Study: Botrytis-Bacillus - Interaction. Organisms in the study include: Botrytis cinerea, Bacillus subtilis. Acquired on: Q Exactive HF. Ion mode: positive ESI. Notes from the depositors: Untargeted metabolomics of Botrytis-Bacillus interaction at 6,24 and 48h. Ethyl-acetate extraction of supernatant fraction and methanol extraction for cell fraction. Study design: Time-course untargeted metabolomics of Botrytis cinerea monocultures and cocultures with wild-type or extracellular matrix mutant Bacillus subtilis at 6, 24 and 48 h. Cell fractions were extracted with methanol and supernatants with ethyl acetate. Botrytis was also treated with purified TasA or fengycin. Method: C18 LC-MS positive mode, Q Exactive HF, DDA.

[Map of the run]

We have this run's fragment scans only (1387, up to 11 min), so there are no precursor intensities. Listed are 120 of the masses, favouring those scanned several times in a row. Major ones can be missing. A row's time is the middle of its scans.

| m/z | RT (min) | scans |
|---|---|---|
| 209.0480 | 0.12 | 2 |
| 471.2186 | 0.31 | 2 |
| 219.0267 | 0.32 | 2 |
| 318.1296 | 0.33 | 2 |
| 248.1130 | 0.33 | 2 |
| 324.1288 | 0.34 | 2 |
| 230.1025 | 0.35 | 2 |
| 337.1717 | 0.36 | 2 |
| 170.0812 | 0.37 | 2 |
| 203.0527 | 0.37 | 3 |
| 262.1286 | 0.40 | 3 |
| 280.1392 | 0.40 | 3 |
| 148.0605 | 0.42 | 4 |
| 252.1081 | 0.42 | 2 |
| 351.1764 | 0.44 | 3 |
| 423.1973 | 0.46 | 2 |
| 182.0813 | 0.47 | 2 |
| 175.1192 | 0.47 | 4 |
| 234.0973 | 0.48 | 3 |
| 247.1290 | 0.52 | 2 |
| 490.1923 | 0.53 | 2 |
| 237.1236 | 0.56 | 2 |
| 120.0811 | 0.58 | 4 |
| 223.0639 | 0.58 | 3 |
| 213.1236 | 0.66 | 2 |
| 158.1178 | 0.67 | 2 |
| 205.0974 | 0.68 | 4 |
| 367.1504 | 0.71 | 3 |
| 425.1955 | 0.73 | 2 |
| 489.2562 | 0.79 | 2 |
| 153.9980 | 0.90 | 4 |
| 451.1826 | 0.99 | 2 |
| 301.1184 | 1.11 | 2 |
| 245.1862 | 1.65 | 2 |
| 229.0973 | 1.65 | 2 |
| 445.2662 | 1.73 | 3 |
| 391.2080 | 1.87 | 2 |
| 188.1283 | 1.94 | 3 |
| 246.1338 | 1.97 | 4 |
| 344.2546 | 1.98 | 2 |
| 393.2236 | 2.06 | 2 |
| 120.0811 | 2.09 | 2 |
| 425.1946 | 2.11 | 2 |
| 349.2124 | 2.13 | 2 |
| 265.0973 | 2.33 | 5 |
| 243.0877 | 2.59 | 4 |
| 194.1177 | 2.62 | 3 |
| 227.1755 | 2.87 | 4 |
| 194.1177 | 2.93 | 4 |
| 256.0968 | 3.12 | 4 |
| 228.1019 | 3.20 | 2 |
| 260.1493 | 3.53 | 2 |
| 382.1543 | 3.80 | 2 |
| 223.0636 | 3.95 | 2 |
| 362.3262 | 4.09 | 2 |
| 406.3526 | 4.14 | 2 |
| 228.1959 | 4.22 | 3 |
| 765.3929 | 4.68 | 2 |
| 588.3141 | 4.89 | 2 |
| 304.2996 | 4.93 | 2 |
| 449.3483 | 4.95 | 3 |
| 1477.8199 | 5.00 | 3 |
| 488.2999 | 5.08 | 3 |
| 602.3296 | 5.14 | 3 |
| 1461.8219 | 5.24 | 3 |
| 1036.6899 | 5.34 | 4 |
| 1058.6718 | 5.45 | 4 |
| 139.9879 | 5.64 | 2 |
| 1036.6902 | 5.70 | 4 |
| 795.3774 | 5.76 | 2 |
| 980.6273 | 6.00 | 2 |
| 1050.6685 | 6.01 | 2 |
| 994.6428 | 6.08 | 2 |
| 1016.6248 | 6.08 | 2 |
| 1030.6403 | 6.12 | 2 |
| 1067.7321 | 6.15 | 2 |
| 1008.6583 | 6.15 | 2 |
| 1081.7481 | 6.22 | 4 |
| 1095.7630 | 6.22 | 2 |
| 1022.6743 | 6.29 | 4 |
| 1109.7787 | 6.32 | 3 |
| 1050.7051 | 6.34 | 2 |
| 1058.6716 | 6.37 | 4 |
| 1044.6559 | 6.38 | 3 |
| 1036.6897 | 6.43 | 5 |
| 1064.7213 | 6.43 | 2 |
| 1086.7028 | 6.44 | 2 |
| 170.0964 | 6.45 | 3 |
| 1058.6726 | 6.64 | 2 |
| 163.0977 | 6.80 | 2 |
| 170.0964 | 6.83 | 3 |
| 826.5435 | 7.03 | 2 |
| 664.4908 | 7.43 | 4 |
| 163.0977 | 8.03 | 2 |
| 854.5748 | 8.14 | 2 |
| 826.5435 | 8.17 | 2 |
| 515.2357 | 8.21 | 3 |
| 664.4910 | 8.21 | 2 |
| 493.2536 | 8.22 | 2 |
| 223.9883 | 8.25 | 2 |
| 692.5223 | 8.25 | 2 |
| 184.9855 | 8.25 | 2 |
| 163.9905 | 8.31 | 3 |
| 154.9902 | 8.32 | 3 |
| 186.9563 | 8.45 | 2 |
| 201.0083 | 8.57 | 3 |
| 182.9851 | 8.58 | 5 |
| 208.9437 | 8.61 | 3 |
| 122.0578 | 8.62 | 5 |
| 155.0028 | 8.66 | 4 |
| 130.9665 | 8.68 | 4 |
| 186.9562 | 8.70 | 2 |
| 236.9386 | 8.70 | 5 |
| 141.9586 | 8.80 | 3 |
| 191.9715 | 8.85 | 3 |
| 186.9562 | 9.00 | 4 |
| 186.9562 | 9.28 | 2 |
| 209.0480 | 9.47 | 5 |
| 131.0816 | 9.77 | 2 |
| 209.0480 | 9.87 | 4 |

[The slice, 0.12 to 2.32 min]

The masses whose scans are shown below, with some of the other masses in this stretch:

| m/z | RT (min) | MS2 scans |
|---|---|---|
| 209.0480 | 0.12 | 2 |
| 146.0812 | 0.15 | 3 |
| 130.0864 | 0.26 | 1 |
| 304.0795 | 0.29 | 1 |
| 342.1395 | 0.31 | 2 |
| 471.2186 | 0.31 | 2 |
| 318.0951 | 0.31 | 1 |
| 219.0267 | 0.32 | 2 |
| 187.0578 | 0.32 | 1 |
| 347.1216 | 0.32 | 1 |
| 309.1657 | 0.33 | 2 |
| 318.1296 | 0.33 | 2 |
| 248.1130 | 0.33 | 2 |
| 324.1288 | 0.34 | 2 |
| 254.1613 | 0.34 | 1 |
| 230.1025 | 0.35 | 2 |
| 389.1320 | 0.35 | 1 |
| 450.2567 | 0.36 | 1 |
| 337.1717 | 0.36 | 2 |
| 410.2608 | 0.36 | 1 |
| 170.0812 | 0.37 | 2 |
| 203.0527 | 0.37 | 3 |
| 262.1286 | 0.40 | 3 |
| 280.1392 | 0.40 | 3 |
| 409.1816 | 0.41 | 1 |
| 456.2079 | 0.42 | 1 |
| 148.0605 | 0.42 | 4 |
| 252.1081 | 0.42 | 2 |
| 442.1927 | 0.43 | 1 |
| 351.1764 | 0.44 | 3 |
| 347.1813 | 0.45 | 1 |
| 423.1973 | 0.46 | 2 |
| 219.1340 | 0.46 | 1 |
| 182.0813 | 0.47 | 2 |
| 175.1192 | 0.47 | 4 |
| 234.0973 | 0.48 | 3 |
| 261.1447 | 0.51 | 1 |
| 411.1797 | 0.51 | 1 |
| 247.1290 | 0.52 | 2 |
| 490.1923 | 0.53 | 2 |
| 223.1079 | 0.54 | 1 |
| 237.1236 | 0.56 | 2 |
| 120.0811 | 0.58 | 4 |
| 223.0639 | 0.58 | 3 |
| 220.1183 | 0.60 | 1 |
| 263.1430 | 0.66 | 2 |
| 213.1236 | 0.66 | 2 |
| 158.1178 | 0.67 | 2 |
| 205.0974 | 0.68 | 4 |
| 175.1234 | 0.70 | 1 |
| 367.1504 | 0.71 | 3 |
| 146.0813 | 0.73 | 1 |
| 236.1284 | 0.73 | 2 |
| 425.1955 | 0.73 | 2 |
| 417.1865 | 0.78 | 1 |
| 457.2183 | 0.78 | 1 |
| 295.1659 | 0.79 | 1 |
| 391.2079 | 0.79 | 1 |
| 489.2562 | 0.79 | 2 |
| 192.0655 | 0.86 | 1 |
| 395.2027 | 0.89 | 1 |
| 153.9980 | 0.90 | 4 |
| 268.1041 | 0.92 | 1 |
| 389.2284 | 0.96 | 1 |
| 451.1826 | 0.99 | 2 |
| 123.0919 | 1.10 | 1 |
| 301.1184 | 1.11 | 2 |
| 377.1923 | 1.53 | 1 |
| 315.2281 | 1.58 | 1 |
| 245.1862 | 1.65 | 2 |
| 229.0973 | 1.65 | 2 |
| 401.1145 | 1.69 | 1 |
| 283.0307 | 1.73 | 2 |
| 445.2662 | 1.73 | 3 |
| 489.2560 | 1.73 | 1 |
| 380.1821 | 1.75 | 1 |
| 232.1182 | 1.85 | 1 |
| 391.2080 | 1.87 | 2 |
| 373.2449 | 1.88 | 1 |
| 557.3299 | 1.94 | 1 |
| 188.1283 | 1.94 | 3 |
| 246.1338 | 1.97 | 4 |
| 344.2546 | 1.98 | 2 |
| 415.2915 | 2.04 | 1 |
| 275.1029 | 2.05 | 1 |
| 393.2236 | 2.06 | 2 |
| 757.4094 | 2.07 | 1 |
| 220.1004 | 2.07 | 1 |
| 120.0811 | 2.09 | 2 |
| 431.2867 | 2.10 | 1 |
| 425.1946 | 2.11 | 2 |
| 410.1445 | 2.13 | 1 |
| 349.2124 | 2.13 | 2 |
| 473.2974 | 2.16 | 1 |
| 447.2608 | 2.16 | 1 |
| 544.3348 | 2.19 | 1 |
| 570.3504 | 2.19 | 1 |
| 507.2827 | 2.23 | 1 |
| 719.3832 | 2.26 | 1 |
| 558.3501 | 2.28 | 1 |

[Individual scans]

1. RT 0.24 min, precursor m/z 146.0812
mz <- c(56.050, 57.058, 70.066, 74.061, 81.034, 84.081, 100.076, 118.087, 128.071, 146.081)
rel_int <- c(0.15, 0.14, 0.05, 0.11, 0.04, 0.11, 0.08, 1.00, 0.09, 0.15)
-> Level 3: related to the [M]+ ion of Serine betaine, C[N+](C)(C)C(CO)C(=O)O, with -H2 (-2.0157 Da). Ion formula C6H12NO3+. The scaffold is a hypothesis.
Assigned peaks: 146.081 precursor | 128.071 C6H10NO2+ loss of H2O | 118.087 C5H12NO2+ loss of CO | 100.076 C5H10NO+ loss of CH2O2 | 84.081 C5H10N+ loss of CH2O3 | 56.050 C3H6N+ loss of C3H6O3

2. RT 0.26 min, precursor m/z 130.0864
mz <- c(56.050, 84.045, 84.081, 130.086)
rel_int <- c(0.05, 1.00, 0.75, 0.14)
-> Ion formula C6H12NO2+; adduct and structure open. Possibly formed in the source. (p = 1.00).
Assigned peaks: 130.086 precursor | 84.081 C5H10N+ loss of CH2O2 | 84.045 C4H6NO+ loss of C2H6O | 56.050 C3H6N+ loss of C3H6O2

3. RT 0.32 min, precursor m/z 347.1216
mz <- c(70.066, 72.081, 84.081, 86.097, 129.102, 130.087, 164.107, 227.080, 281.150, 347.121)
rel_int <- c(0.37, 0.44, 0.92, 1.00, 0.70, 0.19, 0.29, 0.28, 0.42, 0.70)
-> [M+K]+ of C12H24N2O7, probably fructosyl-lysine, NC(CCCCNCC(=O)C(O)C(O)C(O)CO)C(=O)O. This ion alone may not settle the call. (p = 0.71).
Assigned peaks: 347.121 precursor | 227.080 C8H16KN2O3+ | 164.107 C10H14NO+ | 130.087 C6H12NO2+ | 129.102 C6H13N2O+ | 86.097 C5H12N+ | 84.081 C5H10N+ | 72.081 C4H10N+ | 70.066 C4H8N+

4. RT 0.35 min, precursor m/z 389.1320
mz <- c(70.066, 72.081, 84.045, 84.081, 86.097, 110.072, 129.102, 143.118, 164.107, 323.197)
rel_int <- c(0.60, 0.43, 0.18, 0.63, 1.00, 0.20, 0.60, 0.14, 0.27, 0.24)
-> Fragments with one fitting formula: 129.102 C6H13N2O+, 110.072 C5H8N3+, 86.097 C5H12N+, 84.081 C5H10N+, 84.045 C4H6NO+, 72.081 C4H10N+, 70.066 C4H8N+. Tentative formulas, best first: C15H17N8O5+ 0.19.

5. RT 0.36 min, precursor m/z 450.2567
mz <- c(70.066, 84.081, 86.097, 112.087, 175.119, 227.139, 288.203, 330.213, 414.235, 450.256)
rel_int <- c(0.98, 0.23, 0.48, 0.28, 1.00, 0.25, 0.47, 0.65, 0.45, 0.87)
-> C18H36N5O8+; most likely C18H35N5O8 as [M+H]+. No structure assigned. (p = 0.87). Likely class: Carboxylic acids and derivatives.
Assigned peaks: 450.256 precursor | 414.235 C18H32N5O6+ loss of 2 H2O | 330.213 C14H28N5O4+ | 288.203 C12H26N5O3+ | 227.139 C11H19N2O3+ | 175.119 C6H15N4O2+ | 112.087 C5H10N3+ | 86.097 C5H12N+ | 84.081 C5H10N+ | 70.066 C4H8N+

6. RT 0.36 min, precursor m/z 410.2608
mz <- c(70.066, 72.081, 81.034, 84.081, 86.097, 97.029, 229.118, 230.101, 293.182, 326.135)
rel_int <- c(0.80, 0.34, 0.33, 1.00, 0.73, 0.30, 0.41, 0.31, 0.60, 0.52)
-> Fragments with one fitting formula: 97.029 C5H5O2+, 86.097 C5H12N+, 84.081 C5H10N+, 81.034 C5H5O+, 72.081 C4H10N+, 70.066 C4H8N+.

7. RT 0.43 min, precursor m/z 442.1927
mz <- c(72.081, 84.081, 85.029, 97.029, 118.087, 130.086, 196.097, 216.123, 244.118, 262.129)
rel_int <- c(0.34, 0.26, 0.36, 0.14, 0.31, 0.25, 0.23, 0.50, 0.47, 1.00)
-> C17H32NO12+; most likely C17H31NO12 as [M+H]+. No structure assigned. (p = 0.97).
Assigned peaks: 262.129 C11H20NO6+ | 244.118 C11H18NO5+ | 216.123 C10H18NO4+ | 196.097 C10H14NO3+ | 130.086 C6H12NO2+ | 118.087 C5H12NO2+ | 97.029 C5H5O2+ | 85.029 C4H5O2+ | 84.081 C5H10N+ | 72.081 C4H10N+

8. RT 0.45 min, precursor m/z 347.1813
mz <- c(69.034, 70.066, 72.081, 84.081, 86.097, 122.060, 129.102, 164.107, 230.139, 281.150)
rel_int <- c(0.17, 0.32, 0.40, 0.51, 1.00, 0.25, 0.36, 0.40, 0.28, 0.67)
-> Ion formula probably C15H27N2O7+. This ion alone may not settle the call. (p = 0.85).
Assigned peaks: 281.150 C14H21N2O4+ | 230.139 C11H20NO4+ | 164.107 C10H14NO+ | 129.102 C6H13N2O+ | 122.060 C7H8NO+ | 86.097 C5H12N+ | 84.081 C5H10N+ | 72.081 C4H10N+ | 70.066 C4H8N+ | 69.034 C4H5O+

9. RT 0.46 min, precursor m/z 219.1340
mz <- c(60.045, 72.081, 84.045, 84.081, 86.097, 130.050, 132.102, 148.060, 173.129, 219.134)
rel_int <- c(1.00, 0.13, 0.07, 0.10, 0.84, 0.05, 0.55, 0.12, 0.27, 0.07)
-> Ion formula C9H19N2O4+; adduct and structure open. (p = 1.00).
Assigned peaks: 219.134 precursor | 173.129 C8H17N2O2+ loss of CH2O2 | 148.060 C5H10NO4+ loss of C4H9N | 132.102 C6H14NO2+ loss of C3H5NO2 | 130.050 C5H8NO3+ loss of C4H11NO | 86.097 C5H12N+ | 84.081 C5H10N+ | 84.045 C4H6NO+ | 72.081 C4H10N+ | 60.045 C2H6NO+

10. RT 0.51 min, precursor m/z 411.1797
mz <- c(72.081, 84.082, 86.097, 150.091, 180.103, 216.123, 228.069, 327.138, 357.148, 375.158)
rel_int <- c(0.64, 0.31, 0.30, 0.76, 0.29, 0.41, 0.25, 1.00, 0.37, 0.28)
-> C16H31N2O8S+; most likely C16H30N2O8S as [M+H]+. No structure assigned. (p = 0.92).
Assigned peaks: 375.158 C16H27N2O6S+ loss of 2 H2O | 357.148 C16H25N2O5S+ loss of 3 H2O | 327.138 C15H23N2O4S+ | 216.123 C10H18NO4+ | 180.103 C10H14NO2+ | 150.091 C9H12NO+ | 86.097 C5H12N+ | 84.082 C5H10N+ | 72.081 C4H10N+
Candidates for C16H30N2O8S [M+H]+, with the chance of each: CSCCC(NC(=O)C(NCC(=O)C(O)C(O)C(O)CO)C(C)C)C(=O)O (in silico), p=0.07 | CSCCC(NC(=O)C(NCC1(O)OCC(O)C(O)C1O)C(C)C)C(=O)O (in silico), p=0.03 | something else, p=0.90

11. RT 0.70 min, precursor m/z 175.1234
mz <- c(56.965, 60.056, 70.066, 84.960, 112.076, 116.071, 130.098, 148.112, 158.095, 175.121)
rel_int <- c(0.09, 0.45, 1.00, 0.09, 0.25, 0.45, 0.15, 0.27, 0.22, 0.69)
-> Losses from the precursor: HCN to 148.112. Fragments with one fitting formula: 148.112 C10H14N+, 70.066 C4H8N+.

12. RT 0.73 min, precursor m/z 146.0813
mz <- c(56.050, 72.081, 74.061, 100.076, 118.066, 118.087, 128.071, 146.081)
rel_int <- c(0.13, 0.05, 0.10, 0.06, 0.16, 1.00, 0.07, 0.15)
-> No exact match. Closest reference: Bicine, O=C(O)CN(CCO)CCO ([M+H]+ 164.0917), shifted by -18.0106 (-H2O). That gives C6H12NO3+. Most simply water lost: an anhydro form, or an in-source dehydration ion of the same compound, position undetermined. The formula is firmer than the structure.
Assigned peaks: 146.081 precursor | 128.071 C6H10NO2+ loss of H2O | 118.087 C5H12NO2+ loss of CO | 100.076 C5H10NO+ loss of CH2O2 | 74.061 C3H8NO+ loss of C3H4O2 | 72.081 C4H10N+ loss of C2H2O3 | 56.050 C3H6N+ loss of C3H6O3

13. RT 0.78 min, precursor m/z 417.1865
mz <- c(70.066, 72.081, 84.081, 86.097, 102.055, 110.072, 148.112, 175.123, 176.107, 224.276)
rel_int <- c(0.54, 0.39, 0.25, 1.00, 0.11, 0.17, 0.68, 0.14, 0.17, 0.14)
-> Tentative formulas, best first: C18H29N2O9+ 0.56. Assuming C18H29N2O9+: assigned ions: 176.107 C11H14NO+, 175.123 C11H15N2+, 148.112 C10H14N+, 102.055 C4H8NO2+, 86.097 C5H12N+, 84.081 C5H10N+, 72.081 C4H10N+, 70.066 C4H8N+.

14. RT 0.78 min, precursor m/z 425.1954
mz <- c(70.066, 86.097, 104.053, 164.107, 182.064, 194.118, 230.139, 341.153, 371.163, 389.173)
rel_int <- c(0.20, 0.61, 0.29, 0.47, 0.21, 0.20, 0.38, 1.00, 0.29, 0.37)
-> Ion formula probably C17H33N2O8S+. (p = 0.57).
Assigned peaks: 371.163 C17H27N2O5S+ loss of 3 H2O | 341.153 C16H25N2O4S+ | 230.139 C11H20NO4+ | 194.118 C11H16NO2+ | 182.064 C9H12NOS+ | 164.107 C10H14NO+ | 104.053 C4H10NS+ | 86.097 C5H12N+ | 70.066 C4H8N+

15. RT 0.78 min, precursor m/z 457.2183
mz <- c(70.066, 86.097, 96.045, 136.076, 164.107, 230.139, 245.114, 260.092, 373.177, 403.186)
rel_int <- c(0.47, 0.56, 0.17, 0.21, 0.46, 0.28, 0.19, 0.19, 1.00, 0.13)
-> C21H33N2O9+; most likely C21H32N2O9 as [M+H]+. No structure assigned. (p = 0.77).
Assigned peaks: 403.186 C21H27N2O6+ loss of 3 H2O | 373.177 C20H25N2O5+ | 245.114 C10H17N2O5+ | 230.139 C11H20NO4+ | 164.107 C10H14NO+ | 136.076 C8H10NO+ | 96.045 C5H6NO+ | 86.097 C5H12N+ | 70.066 C4H8N+

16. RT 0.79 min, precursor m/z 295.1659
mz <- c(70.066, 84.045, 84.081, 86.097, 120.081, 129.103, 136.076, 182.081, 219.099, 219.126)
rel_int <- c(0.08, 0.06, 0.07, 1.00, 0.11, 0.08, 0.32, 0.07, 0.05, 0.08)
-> Tentatively H-Leu-Tyr-OH, CC(C)CC(N)C(=O)NC(Cc1ccc(O)cc1)C(=O)O or a related isomer (C15H22N2O4, [M+H]+). (p = 0.54).
Assigned peaks: 182.081 C9H12NO3+ | 136.076 C8H10NO+ | 129.103 C6H13N2O+ | 120.081 C8H10N+ | 86.097 C5H12N+ | 84.081 C5H10N+ | 84.045 C4H6NO+ | 70.066 C4H8N+

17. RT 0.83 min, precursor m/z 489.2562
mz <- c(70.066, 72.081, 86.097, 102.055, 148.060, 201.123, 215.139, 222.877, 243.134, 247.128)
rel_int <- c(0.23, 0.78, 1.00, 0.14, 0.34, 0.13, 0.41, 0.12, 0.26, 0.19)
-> C21H37N4O9+; most likely C21H36N4O9 as [M+H]+. No structure assigned. (p = 0.97).
Assigned peaks: 243.134 C11H19N2O4+ | 215.139 C10H19N2O3+ | 201.123 C9H17N2O3+ | 102.055 C4H8NO2+ | 86.097 C5H12N+ | 72.081 C4H10N+ | 70.066 C4H8N+
Candidates for C21H36N4O9 [M+H]+, with the chance of each: CC(C)CC(NC(=O)C(N)CCC(=O)O)C(=O)NC(C(=O)NC(CCC(=O)O)C(=O)O)C(C)C (in silico), p=0.06 | CCC(C)C(NC(=O)C(N)CCC(=O)O)C(=O)NC(C(=O)NC(CCC(=O)O)C(=O)O)C(C)C (in silico), p=0.04 | something else, p=0.90

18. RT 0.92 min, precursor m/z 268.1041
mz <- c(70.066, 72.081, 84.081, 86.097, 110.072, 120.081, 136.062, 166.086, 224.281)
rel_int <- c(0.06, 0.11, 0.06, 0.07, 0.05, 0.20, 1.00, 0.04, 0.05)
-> Tentatively Adenosine, Nc1ncnc2c1ncn2C1OC(CO)C(O)C1O or a related isomer (C10H13N5O4, [M+H]+). (p = 0.62).
Assigned peaks: 136.062 C5H6N5+ | 120.081 C8H10N+ | 110.072 C5H8N3+ | 84.081 C5H10N+ | 72.081 C4H10N+ | 70.066 C4H8N+
Candidates for C10H13N5O4 [M+H]+, with the chance of each: Adenosine, Nc1ncnc2c1ncn2C1OC(CO)C(O)C1O, p=0.12 | something else, p=0.88

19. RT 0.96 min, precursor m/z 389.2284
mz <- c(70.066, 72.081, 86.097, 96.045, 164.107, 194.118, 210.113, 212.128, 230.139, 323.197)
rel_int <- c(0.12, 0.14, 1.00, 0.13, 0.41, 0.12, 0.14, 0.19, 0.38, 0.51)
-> Ion formula C18H33N2O7+; adduct and structure open. (p = 0.94).
Assigned peaks: 323.197 C17H27N2O4+ | 230.139 C11H20NO4+ | 212.128 C11H18NO3+ | 210.113 C11H16NO3+ | 194.118 C11H16NO2+ | 164.107 C10H14NO+ | 96.045 C5H6NO+ | 86.097 C5H12N+ | 72.081 C4H10N+ | 70.066 C4H8N+

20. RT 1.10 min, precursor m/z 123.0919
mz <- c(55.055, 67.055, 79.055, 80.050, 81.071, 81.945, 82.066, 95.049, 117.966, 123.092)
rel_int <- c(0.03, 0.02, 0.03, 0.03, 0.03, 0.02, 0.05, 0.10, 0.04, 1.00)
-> Ion formula probably C7H11N2+. The call may need more than this one scan. (p = 0.83).
Assigned peaks: 123.092 precursor | 82.066 C5H8N+ loss of C2H3N | 81.071 C6H9+ loss of CH2N2 | 80.050 C5H6N+ loss of C2H5N | 79.055 C6H7+ loss of CH4N2 | 67.055 C5H7+ loss of C2H4N2 | 55.055 C4H7+ loss of C3H4N2

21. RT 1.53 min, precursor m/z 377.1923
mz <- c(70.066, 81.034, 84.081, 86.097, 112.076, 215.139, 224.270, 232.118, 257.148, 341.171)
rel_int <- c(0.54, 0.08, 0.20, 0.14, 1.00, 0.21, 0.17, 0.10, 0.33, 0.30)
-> Losses from the precursor: C6H10O5 to 215.139. Fragments with one fitting formula: 112.076 C6H10NO+, 86.097 C5H12N+, 84.081 C5H10N+, 81.034 C5H5O+, 70.066 C4H8N+.

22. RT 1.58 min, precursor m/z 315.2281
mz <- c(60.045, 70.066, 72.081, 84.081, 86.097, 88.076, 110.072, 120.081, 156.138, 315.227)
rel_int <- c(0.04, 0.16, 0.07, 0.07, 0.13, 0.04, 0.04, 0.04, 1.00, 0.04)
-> C16H31N2O4+; most likely C16H30N2O4 as [M+H]+. No structure assigned. (p = 0.96). Likely class: Carboxylic acids and derivatives.
Assigned peaks: 315.227 precursor | 156.138 C9H18NO+ | 86.097 C5H12N+ | 84.081 C5H10N+ | 72.081 C4H10N+ | 70.066 C4H8N+ | 60.045 C2H6NO+

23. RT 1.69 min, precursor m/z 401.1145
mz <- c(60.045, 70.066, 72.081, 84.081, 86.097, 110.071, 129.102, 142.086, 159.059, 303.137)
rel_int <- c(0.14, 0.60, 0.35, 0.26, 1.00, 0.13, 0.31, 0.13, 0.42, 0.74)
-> [M+H]+ of C13H25N2O8PS; best candidate, uncertain: S-acetylphosphopantotheine, CC(=O)SCCNC(=O)CCNC(=O)C(O)C(C)(C)COP(=O)(O)O. (p = 0.63).
Assigned peaks: 303.137 C13H23N2O4S+ loss of H3PO4 | 159.059 C6H11N2OS+ | 142.086 C7H12NO2+ | 129.102 C6H13N2O+ | 86.097 C5H12N+ | 84.081 C5H10N+ | 72.081 C4H10N+ | 70.066 C4H8N+ | 60.045 C2H6NO+
Candidates for C13H25N2O8PS [M+H]+, with the chance of each: S-acetylphosphopantotheine, CC(=O)SCCNC(=O)CCNC(=O)C(O)C(C)(C)COP(=O)(O)O, p=0.63 | something else, p=0.37

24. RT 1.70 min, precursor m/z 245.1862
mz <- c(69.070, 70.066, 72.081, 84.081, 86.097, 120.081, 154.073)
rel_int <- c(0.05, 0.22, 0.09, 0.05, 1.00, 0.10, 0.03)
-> Tentative: H-Leu-Ile-OH (C12H24N2O3, [M+H]+), CCC(C)C(NC(=O)C(N)CC(C)C)C(=O)O, or a close isomer.
Assigned peaks: 120.081 C8H10N+ | 86.097 C5H12N+ | 84.081 C5H10N+ | 72.081 C4H10N+ | 70.066 C4H8N+ | 69.070 C5H9+

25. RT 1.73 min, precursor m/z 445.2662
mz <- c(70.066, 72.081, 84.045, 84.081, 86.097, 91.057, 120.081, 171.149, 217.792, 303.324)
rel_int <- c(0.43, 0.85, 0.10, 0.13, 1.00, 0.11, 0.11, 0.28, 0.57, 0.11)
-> C20H37N4O7+; most likely C20H36N4O7 as [M+H]+. No structure assigned. (p = 0.94).
Assigned peaks: 171.149 C9H19N2O+ | 120.081 C8H10N+ | 86.097 C5H12N+ | 84.081 C5H10N+ | 84.045 C4H6NO+ | 72.081 C4H10N+ | 70.066 C4H8N+
Candidates for C20H36N4O7 [M+H]+, with the chance of each: CCC(C)C(NC(=O)C(CC(=O)O)NC(=O)C(NC(=O)C(N)C(C)C)C(C)C)C(=O)O (in silico), p=0.09 | CCC(C)C(NC(=O)C(NC(=O)C(N)C(C)C)C(C)C)C(=O)NC(CC(=O)O)C(=O)O, p=0.06 | CC(C)CC(NC(=O)C(CC(=O)O)NC(=O)C(NC(=O)C(N)C(C)C)C(C)C)C(=O)O (in silico), p=0.05 | something else, p=0.80

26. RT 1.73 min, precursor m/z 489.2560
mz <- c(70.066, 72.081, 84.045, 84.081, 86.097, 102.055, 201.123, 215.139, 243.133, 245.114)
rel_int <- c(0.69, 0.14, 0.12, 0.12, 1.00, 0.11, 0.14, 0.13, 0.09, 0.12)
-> C21H37N4O9+; most likely C21H36N4O9 as [M+H]+. No structure assigned. (p = 0.88). Likely class: Polypeptides.
Assigned peaks: 245.114 C10H17N2O5+ | 215.139 C10H19N2O3+ | 201.123 C9H17N2O3+ | 102.055 C4H8NO2+ | 86.097 C5H12N+ | 84.081 C5H10N+ | 84.045 C4H6NO+ | 72.081 C4H10N+ | 70.066 C4H8N+

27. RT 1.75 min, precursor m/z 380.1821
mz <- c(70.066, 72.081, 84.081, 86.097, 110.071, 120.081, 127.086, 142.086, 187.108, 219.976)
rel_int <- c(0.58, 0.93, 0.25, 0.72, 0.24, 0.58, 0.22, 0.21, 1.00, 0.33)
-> Tentatively Asp-Val-Phe, CC(C)C(NC(=O)C(N)CC(=O)O)C(=O)NC(Cc1ccccc1)C(=O)O or a related isomer (C18H25N3O6, [M+H]+). (p = 0.63). Likely class: Polypeptides.
Assigned peaks: 187.108 C8H15N2O3+ | 142.086 C7H12NO2+ | 127.086 C6H11N2O+ | 120.081 C8H10N+ | 110.071 C5H8N3+ | 86.097 C5H12N+ | 84.081 C5H10N+ | 72.081 C4H10N+ | 70.066 C4H8N+

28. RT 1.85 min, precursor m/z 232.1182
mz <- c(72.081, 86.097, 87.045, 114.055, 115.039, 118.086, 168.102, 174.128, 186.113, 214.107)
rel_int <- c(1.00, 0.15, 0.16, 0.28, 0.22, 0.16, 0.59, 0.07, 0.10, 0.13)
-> Ion formula C10H18NO5+; adduct and structure open. (p = 1.00).
Assigned peaks: 214.107 C10H16NO4+ loss of H2O | 186.113 C9H16NO3+ loss of CH2O2 | 168.102 C9H14NO2+ loss of CH2O2 + H2O | 118.086 C5H12NO2+ | 115.039 C5H7O3+ | 114.055 C5H8NO2+ | 87.045 C4H7O2+ | 86.097 C5H12N+ | 72.081 C4H10N+

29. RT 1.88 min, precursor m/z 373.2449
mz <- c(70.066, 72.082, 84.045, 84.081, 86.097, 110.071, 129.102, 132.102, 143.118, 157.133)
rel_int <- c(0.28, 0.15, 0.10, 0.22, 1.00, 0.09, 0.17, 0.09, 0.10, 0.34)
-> C17H33N4O5+; most likely C17H32N4O5 as [M+H]+. No structure assigned. (p = 0.93). Likely class: Polypeptides.
Assigned peaks: 157.133 C8H17N2O+ | 143.118 C7H15N2O+ | 132.102 C6H14NO2+ | 129.102 C6H13N2O+ | 110.071 C5H8N3+ | 86.097 C5H12N+ | 84.081 C5H10N+ | 84.045 C4H6NO+ | 72.082 C4H10N+ | 70.066 C4H8N+
Candidates for C17H32N4O5 [M+H]+, with the chance of each: CCC(C)C(NC(=O)C(C)NC(=O)C(N)C(C)C)C(=O)NC(C)C(=O)O, p=0.05 | CCC(C)C(NC(=O)C(NC(=O)C(C)N)C(C)C)C(=O)NC(C)C(=O)O, p=0.05 | CCC(C)C(NC(=O)CN)C(=O)NC(CC(C)C)C(=O)NC(C)C(=O)O, p=0.05 | something else, p=0.85

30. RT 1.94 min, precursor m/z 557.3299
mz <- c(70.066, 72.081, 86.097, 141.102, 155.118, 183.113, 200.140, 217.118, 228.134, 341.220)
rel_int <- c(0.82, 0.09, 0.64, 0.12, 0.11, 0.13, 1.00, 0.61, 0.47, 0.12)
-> C25H45N6O8+; most likely C25H44N6O8 as [M+H]+. No structure assigned. (p = 0.92).
Assigned peaks: 341.220 C16H29N4O4+ | 228.134 C10H18N3O3+ | 217.118 C9H17N2O4+ | 200.140 C9H18N3O2+ | 183.113 C9H15N2O2+ | 155.118 C8H15N2O+ | 141.102 C7H13N2O+ | 86.097 C5H12N+ | 72.081 C4H10N+ | 70.066 C4H8N+

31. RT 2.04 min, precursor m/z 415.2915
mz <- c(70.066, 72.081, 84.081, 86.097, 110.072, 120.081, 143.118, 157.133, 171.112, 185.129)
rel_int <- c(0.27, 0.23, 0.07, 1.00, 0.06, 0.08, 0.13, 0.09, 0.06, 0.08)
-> C20H39N4O5+; most likely C20H38N4O5 as [M+H]+. No structure assigned. (p = 0.97).
Assigned peaks: 185.129 C9H17N2O2+ | 171.112 C8H15N2O2+ | 157.133 C8H17N2O+ | 143.118 C7H15N2O+ | 120.081 C8H10N+ | 110.072 C5H8N3+ | 86.097 C5H12N+ | 84.081 C5H10N+ | 72.081 C4H10N+ | 70.066 C4H8N+

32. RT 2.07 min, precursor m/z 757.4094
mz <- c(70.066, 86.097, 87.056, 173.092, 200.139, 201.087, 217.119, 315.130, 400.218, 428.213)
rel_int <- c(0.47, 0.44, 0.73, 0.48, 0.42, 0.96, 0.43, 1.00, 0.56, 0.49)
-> Fragments with one fitting formula: 173.092 C7H13N2O3+, 87.056 C3H7N2O+, 86.097 C5H12N+, 70.066 C4H8N+.

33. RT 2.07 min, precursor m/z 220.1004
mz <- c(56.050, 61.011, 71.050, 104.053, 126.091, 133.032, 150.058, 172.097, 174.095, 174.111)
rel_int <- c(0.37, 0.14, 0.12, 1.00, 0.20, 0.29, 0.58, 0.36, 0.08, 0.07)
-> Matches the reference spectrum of Met-C4:0. Formula C9H17NO3S, ion [M+H]+, structure CCCC(=O)NC(CCSC)C(=O)O.
Assigned peaks: 174.095 C8H16NOS+ loss of CH2O2 | 172.097 C8H14NO3+ loss of CH4S | 150.058 C5H12NO2S+ loss of C4H6O | 133.032 C5H9O2S+ loss of C4H9NO | 126.091 C7H12NO+ loss of C2H6O2S | 104.053 C4H10NS+ | 71.050 C4H7O+ | 61.011 C2H5S+ | 56.050 C3H6N+

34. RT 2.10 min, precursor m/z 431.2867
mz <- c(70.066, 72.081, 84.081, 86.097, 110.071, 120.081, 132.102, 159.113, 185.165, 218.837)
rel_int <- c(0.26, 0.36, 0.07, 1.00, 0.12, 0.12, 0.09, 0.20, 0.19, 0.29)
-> C20H39N4O6+; most likely C20H38N4O6 as [M+H]+. No structure assigned. (p = 0.93).
Assigned peaks: 185.165 C10H21N2O+ | 159.113 C7H15N2O2+ | 132.102 C6H14NO2+ | 120.081 C8H10N+ | 110.071 C5H8N3+ | 86.097 C5H12N+ | 84.081 C5H10N+ | 72.081 C4H10N+ | 70.066 C4H8N+

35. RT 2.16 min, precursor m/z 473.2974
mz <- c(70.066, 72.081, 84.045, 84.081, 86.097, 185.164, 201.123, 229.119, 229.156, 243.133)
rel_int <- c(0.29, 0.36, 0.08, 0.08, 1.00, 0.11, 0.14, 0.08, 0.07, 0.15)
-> C22H41N4O7+; most likely C22H40N4O7 as [M+H]+. No structure assigned. (p = 0.92).
Assigned peaks: 229.156 C11H21N2O3+ | 229.119 C10H17N2O4+ | 201.123 C9H17N2O3+ | 185.164 C10H21N2O+ | 86.097 C5H12N+ | 84.081 C5H10N+ | 84.045 C4H6NO+ | 72.081 C4H10N+ | 70.066 C4H8N+

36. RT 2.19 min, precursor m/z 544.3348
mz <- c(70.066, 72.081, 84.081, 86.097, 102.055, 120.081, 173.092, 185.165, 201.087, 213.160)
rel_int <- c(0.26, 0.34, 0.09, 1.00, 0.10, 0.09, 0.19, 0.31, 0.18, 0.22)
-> Fragments with one fitting formula: 173.092 C7H13N2O3+, 120.081 C8H10N+, 102.055 C4H8NO2+, 86.097 C5H12N+, 84.081 C5H10N+, 72.081 C4H10N+, 70.066 C4H8N+.

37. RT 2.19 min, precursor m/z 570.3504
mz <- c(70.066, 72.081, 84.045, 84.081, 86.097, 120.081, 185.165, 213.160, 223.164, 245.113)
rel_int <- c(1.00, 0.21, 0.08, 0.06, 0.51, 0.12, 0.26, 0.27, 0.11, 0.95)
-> C27H48N5O8+; most likely C27H47N5O8 as [M+H]+. No structure assigned. (p = 0.95).
Assigned peaks: 245.113 C10H17N2O5+ | 213.160 C11H21N2O2+ | 185.165 C10H21N2O+ | 120.081 C8H10N+ | 86.097 C5H12N+ | 84.081 C5H10N+ | 84.045 C4H6NO+ | 72.081 C4H10N+ | 70.066 C4H8N+

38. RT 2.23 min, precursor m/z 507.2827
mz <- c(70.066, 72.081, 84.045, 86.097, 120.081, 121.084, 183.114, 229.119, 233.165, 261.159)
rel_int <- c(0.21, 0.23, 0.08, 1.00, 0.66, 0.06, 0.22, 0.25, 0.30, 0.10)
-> C25H39N4O7+; most likely C25H38N4O7 as [M+H]+. No structure assigned. (p = 0.95).
Assigned peaks: 233.165 C14H21N2O+ | 229.119 C10H17N2O4+ | 183.114 C9H15N2O2+ | 120.081 C8H10N+ | 86.097 C5H12N+ | 84.045 C4H6NO+ | 72.081 C4H10N+ | 70.066 C4H8N+
Candidates for C25H38N4O7 [M+H]+, with the chance of each: CC(C)CC(N)C(=O)NC(Cc1ccccc1)C(=O)NC(CCC(=O)O)C(=O)NC(C(=O)O)C(C)C (in silico), p=0.12 | CCC(C)C(N)C(=O)NC(Cc1ccccc1)C(=O)NC(CCC(=O)O)C(=O)NC(C(=O)O)C(C)C (in silico), p=0.03 | something else, p=0.85

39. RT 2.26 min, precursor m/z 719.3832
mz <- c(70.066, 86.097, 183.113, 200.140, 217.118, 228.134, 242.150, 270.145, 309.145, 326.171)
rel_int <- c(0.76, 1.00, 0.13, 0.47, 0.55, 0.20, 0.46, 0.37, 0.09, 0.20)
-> Fragments with one fitting formula: 86.097 C5H12N+, 70.066 C4H8N+.

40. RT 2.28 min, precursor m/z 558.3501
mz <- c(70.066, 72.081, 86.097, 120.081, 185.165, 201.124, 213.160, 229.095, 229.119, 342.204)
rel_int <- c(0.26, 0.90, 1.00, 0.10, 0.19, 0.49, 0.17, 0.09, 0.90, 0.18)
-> C26H48N5O8+; most likely C26H47N5O8 as [M+H]+. No structure assigned. (p = 0.93). Likely class: Carboxylic acids and derivatives.
Assigned peaks: 342.204 C16H28N3O5+ | 229.119 C10H17N2O4+ | 213.160 C11H21N2O2+ | 201.124 C9H17N2O3+ | 185.165 C10H21N2O+ | 120.081 C8H10N+ | 86.097 C5H12N+ | 72.081 C4H10N+ | 70.066 C4H8N+

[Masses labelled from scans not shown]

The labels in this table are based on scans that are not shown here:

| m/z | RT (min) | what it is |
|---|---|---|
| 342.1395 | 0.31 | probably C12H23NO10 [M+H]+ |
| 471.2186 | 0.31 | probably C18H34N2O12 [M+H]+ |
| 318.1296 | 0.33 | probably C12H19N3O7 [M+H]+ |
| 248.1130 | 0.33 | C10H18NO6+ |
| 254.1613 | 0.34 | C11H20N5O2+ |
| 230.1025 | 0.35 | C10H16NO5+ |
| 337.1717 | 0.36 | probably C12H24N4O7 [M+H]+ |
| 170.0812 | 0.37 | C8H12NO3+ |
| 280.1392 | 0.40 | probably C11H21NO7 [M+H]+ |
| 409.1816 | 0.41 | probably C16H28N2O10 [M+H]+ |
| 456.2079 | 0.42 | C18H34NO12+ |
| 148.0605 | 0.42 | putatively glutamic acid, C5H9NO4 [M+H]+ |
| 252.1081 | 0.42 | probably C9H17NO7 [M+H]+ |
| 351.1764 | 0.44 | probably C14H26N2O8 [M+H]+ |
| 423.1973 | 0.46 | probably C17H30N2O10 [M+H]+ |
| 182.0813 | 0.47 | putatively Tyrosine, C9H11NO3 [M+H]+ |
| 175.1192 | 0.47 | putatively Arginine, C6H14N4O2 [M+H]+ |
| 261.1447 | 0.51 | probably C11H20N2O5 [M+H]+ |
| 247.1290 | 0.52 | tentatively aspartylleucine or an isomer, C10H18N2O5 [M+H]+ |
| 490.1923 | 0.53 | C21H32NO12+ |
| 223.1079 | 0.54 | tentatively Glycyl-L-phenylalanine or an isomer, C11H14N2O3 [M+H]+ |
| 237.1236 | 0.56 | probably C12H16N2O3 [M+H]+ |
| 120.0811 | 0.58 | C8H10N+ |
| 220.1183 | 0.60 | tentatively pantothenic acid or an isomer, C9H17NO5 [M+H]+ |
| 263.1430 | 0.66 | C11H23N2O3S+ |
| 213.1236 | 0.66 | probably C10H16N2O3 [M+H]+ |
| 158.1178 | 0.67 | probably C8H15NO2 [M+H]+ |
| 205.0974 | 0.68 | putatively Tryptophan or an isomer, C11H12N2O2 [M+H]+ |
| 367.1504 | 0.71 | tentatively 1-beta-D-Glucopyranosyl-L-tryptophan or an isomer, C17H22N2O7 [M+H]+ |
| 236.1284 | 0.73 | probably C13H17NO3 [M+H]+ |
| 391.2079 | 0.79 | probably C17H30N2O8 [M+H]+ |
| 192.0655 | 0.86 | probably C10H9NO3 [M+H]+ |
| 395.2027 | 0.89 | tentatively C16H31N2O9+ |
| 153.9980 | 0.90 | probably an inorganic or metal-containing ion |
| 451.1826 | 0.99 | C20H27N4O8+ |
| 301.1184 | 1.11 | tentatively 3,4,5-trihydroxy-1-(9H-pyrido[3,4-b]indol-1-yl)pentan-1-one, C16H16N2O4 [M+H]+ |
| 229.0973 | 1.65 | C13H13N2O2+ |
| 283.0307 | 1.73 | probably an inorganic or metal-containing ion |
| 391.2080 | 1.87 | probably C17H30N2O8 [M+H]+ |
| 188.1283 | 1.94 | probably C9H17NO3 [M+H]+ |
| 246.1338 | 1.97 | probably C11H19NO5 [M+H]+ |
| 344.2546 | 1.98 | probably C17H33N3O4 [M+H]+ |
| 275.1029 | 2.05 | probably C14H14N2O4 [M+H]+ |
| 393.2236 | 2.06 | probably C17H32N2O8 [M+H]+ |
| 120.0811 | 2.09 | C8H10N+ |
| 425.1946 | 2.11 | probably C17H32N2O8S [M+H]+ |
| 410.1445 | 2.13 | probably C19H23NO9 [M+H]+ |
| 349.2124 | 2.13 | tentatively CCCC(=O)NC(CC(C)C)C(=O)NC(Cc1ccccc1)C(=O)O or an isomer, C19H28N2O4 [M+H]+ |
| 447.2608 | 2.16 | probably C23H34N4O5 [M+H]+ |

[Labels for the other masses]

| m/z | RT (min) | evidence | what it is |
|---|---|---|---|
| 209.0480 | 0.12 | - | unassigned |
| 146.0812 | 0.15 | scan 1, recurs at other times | C6H12NO3+ (perhaps background, or a peak's tail) |
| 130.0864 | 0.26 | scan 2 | C6H12NO2+ |
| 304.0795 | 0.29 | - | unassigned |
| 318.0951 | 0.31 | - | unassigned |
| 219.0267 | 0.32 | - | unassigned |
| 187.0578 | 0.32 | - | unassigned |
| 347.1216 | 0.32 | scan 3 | likely fructosyl-lysine, C12H24N2O7 [M+K]+ |
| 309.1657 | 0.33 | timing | probably [M+H]+ of the molecule that gives 347.1216 (likely fructosyl-lysine) |
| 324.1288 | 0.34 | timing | probably [M+H-H2O]+ of the molecule that gives 342.1395 (C12H23NO10) |
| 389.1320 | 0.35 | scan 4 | unassigned |
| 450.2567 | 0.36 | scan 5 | probably C18H35N5O8 [M+H]+ |
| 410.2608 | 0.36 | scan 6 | unassigned |
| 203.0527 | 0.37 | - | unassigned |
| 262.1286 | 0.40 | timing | probably [M+H-H2O]+ of the molecule that gives 280.1392 (C11H21NO7) |
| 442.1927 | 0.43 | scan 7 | probably C17H31NO12 [M+H]+ |
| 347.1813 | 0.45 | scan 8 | tentatively C15H27N2O7+ |
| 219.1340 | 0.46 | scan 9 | C9H19N2O4+ |
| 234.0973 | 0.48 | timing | probably [M+H-H2O]+ of the molecule that gives 252.1081 (C9H17NO7) |
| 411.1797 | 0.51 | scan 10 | probably C16H30N2O8S [M+H]+ |
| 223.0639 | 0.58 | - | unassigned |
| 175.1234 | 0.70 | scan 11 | unassigned |
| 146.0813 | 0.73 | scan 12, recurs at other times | C6H12NO3+ (perhaps background, or a peak's tail) |
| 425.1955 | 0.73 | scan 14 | tentatively C17H33N2O8S+ |
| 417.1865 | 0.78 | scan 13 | unassigned |
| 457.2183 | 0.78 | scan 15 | probably C21H32N2O9 [M+H]+ |
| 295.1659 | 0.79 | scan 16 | tentatively H-Leu-Tyr-OH or an isomer, C15H22N2O4 [M+H]+ |
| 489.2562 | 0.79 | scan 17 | probably C21H36N4O9 [M+H]+ |
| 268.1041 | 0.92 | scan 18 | tentatively Adenosine or an isomer, C10H13N5O4 [M+H]+ |
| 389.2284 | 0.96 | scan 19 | C18H33N2O7+ |
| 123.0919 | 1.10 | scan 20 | tentatively C7H11N2+ |
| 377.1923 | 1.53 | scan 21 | unassigned |
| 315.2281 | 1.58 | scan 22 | probably C16H30N2O4 [M+H]+ |
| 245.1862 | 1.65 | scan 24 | tentatively H-Leu-Ile-OH or an isomer, C12H24N2O3 [M+H]+ |
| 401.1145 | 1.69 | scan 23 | tentatively S-acetylphosphopantotheine, C13H25N2O8PS [M+H]+ |
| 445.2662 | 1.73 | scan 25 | probably C20H36N4O7 [M+H]+ |
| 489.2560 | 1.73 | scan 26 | probably C21H36N4O9 [M+H]+ |
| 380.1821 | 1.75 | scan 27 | tentatively Asp-Val-Phe or an isomer, C18H25N3O6 [M+H]+ |
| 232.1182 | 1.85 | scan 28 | C10H18NO5+ |
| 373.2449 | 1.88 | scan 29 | probably C17H32N4O5 [M+H]+ |
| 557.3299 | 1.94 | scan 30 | probably C25H44N6O8 [M+H]+ |
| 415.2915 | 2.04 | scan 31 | probably C20H38N4O5 [M+H]+ |
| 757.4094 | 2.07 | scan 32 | unassigned |
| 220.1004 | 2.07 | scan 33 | putatively Met-C4:0, C9H17NO3S [M+H]+ |
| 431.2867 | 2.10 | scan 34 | probably C20H38N4O6 [M+H]+ |
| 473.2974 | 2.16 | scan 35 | probably C22H40N4O7 [M+H]+ |
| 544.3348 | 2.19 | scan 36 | unassigned |
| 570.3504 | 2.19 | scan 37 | probably C27H47N5O8 [M+H]+ |
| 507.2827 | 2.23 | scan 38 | probably C25H38N4O7 [M+H]+ |
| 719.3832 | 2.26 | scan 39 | unassigned |
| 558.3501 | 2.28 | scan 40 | probably C26H47N5O8 [M+H]+ |

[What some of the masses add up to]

- At 0.31 min, 2 masses probably come from one molecule, C12H23NO10: 342.1395 [M+H]+ and 324.1288 [M+H-H2O]+.
- At 0.32 min, 2 masses probably come from one molecule, likely fructosyl-lysine (C12H24N2O7): 347.1216 [M+K]+ and 309.1657 [M+H]+.
- At 0.40 min, 2 masses probably come from one molecule, C11H21NO7: 280.1392 [M+H]+ and 262.1286 [M+H-H2O]+.
- At 0.42 min, 2 masses probably come from one molecule, C9H17NO7: 252.1081 [M+H]+ and 234.0973 [M+H-H2O]+.